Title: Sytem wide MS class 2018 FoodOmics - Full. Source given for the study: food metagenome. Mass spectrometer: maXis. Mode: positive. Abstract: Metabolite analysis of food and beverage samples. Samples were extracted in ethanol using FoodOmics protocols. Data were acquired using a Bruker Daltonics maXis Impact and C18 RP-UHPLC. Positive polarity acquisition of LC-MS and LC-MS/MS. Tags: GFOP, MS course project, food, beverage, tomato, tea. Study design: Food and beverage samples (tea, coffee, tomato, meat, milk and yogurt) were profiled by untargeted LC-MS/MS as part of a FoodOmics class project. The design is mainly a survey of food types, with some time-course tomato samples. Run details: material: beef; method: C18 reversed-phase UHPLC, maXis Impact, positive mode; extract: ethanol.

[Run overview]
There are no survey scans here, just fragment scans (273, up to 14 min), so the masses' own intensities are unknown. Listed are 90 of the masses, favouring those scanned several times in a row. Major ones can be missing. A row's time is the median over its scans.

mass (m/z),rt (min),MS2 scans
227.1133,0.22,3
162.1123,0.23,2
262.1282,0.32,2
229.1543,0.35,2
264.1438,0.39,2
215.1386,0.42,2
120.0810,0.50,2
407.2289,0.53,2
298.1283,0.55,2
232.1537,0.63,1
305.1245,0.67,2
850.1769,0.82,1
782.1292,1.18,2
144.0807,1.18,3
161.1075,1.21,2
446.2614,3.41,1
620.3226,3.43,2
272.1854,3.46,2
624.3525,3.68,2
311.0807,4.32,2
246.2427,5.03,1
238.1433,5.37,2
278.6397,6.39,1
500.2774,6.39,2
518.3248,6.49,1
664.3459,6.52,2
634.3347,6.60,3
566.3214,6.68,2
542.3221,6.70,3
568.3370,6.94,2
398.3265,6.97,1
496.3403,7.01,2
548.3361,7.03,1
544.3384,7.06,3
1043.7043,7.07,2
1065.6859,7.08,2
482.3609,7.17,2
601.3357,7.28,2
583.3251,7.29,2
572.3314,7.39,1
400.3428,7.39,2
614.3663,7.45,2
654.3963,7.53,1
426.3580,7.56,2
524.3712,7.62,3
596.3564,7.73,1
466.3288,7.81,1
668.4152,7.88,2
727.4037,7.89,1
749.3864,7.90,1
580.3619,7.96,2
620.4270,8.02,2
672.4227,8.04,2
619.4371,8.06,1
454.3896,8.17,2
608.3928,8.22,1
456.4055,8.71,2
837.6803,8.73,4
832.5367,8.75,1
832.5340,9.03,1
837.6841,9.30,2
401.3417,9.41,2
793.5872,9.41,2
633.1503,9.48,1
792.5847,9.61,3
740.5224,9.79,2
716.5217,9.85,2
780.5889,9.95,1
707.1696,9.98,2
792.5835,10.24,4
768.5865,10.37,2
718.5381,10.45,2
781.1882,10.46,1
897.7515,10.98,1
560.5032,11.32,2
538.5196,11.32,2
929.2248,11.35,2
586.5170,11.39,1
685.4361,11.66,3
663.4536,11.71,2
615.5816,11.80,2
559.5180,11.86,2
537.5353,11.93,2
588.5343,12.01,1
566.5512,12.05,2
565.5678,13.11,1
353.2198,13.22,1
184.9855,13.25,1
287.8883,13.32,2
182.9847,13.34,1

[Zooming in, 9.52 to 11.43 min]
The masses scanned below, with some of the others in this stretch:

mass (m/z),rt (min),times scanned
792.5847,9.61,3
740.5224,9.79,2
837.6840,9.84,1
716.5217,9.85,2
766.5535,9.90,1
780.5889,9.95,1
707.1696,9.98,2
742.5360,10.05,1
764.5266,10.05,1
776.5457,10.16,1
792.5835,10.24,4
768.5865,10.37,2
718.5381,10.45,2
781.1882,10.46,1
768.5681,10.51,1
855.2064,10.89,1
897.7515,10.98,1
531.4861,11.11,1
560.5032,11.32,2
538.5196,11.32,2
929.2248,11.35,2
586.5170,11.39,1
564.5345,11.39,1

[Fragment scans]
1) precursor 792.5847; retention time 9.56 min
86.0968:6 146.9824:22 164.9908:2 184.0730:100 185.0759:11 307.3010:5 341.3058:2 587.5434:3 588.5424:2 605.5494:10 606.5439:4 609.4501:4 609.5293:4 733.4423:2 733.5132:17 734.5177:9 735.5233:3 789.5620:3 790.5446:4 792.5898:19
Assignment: Best ion formula, uncertain: C46H83NO7P+. A better scan would help confirm this.
Annotated peaks:
- 86.0968 C5H12N+
- 307.3010 C21H39O+
- 605.5494 C39H73O4+
- 606.5439 C38H72NO4+
- 733.5132 C43H74O7P+
- 792.5898 C46H83NO7P+ precursor

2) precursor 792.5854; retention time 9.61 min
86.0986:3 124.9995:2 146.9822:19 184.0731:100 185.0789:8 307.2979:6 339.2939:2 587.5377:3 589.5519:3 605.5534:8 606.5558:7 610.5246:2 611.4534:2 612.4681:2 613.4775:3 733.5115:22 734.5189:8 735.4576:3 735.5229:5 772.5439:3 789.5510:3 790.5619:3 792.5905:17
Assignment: A weak lead: PC O-38:6, C46H82NO7P, [M+H]+. A better scan would help confirm this.
Annotated peaks:
- 307.2979 C21H39O+
- 606.5558 C35H77NO4P+
- 792.5905 C46H83NO7P+ precursor

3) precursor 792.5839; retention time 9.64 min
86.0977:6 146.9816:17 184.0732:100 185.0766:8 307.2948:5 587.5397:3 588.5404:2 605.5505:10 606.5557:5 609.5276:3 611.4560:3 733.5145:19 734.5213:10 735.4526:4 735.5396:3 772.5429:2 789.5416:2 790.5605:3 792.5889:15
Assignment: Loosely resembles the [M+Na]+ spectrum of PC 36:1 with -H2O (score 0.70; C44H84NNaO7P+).

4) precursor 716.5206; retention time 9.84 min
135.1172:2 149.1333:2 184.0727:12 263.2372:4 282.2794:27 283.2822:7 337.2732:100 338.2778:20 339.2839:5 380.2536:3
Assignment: [M+H]+ of C39H74NO8P; a weak lead is CCCCCC=CCC=CCCCCCCCC(=O)OCC(O)COP(=O)(O)OCCNC(=O)CCCCCCCCCCCCCCC or something close to it.
Annotated peaks:
- 282.2794 C18H36NO+
- 337.2732 C21H37O3+

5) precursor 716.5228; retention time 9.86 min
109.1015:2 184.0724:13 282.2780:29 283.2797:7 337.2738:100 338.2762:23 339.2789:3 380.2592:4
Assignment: [M+H]+ of C39H74NO8P; a weak lead is CCCCCC=CCC=CCCCCCCCC(=O)OCC(O)COP(=O)(O)OCCNC(=O)CCCCCCCCCCCCCCC or something close to it. Likely class: Glycerophospholipids.
Annotated peaks:
- 282.2780 C18H36NO+
- 337.2738 C21H37O3+

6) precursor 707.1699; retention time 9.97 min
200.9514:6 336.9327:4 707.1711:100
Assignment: Likely siloxane background ion. A better scan would help confirm this.

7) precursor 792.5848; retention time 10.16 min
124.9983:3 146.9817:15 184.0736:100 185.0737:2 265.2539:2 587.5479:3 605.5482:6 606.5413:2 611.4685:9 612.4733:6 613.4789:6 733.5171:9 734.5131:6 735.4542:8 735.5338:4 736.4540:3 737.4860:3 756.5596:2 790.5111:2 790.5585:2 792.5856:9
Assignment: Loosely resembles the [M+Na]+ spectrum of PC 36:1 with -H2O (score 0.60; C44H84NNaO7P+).

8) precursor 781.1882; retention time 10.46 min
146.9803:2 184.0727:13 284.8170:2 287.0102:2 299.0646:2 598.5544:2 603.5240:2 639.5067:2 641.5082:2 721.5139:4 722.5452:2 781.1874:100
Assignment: Likely siloxane background ion. A better scan would help confirm this.

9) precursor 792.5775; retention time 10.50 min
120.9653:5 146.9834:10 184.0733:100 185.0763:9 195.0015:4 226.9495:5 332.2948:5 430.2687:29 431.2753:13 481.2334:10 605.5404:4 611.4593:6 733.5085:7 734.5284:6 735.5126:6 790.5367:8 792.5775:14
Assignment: Best ion formula, uncertain: C42H83NO10P+. Likely class: Glycerophospholipids.
Annotated peaks:
- 146.9834 C4H4O4P+
- 332.2948 C22H38NO+
- 735.5126 C39H76O10P+
- 792.5775 C42H83NO10P+ precursor

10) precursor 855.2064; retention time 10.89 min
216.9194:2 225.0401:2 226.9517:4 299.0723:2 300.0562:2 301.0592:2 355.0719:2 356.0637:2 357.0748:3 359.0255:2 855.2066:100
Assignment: Likely siloxane background ion.

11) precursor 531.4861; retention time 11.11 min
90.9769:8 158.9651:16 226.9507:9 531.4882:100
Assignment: Ion formula C32H64N2NaO2+; adduct and structure open. Another ion of the same compound would help confirm this.

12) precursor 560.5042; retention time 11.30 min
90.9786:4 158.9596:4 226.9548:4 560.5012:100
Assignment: Ion formula C34H67NNaO3+; adduct and structure open. Another ion of the same compound would help confirm this.

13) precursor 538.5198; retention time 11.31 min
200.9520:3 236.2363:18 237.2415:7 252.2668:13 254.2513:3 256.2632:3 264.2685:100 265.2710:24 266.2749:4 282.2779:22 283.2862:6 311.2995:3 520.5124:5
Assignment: Fragments are those of a ceramide. Mass fits Cer 18:1;O2/16:0, C34H67NO3, as [M+H]+.
Annotated peaks:
- 236.2363 C16H30N+
- 264.2685 C18H34N+
- 282.2779 C18H36NO+

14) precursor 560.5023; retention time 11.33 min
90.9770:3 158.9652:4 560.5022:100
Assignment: Comes out with scan 13, and the two masses fit one molecule, C34H67NO3, as [M+H]+ there and [M+Na]+ here. So this ion is probably C34H67NNaO3+.

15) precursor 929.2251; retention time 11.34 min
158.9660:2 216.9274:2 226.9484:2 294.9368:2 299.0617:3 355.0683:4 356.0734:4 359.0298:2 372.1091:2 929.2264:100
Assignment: Likely siloxane background ion. A better scan would help confirm this.

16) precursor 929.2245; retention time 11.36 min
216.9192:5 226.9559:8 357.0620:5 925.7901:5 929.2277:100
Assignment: Likely siloxane background ion. A better scan would help confirm this.

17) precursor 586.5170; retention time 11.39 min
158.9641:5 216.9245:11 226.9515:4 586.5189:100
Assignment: Ion formula C36H69NNaO3+; adduct and structure open. Another ion of the same compound would help confirm this.

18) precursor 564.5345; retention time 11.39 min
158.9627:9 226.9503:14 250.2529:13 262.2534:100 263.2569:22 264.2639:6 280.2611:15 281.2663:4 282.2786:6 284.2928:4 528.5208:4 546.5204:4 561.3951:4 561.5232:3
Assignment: A weak lead: Cer 36:2;O2, C36H69NO3, [M+H]+.
Annotated peaks:
- 250.2529 C17H32N+
- 262.2534 C18H32N+
- 282.2786 C18H36NO+

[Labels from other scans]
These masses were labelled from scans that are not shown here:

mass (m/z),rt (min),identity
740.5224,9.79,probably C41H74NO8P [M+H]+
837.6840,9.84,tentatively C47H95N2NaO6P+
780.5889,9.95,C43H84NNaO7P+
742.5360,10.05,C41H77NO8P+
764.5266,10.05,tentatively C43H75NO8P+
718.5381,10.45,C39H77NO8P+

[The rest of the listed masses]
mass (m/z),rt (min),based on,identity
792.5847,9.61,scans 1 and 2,"tentatively PC O-38:6, C46H82NO7P [M+H]+"
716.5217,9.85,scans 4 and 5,"tentatively CCCCCC=CCC=CCCCCCCCC(=O)OCC(O)COP(=O)(O)OCCNC(=O)CCCCCCCCCCCCCCC or an isomer, C39H74NO8P [M+H]+"
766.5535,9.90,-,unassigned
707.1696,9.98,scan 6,probably a siloxane background ion
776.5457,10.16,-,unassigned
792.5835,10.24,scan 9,tentatively C42H83NO10P+
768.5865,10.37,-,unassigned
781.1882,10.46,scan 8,probably a siloxane background ion
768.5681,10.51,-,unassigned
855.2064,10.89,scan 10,probably a siloxane background ion
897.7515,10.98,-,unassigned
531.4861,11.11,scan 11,probably C32H64N2NaO2+
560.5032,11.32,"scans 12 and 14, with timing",probably [M+Na]+ of the molecule that gives 538.5196 (Cer 18:1;O2/16:0)
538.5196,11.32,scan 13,"Cer 18:1;O2/16:0, C34H67NO3 [M+H]+"
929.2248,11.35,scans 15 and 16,probably a siloxane background ion
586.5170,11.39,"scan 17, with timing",probably [M+Na]+ of the molecule that gives 564.5345 (tentatively Cer 36:2;O2)
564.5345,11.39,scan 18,"tentatively Cer 36:2;O2, C36H69NO3 [M+H]+"

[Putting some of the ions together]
- At 11.32 min, 2 masses probably come from one molecule, Cer 18:1;O2/16:0 (C34H67NO3): 538.5196 [M+H]+ and 560.5032 [M+Na]+.
- At 11.39 min, 2 masses probably come from one molecule, tentatively Cer 36:2;O2 (C36H69NO3): 564.5345 [M+H]+ and 586.5170 [M+Na]+.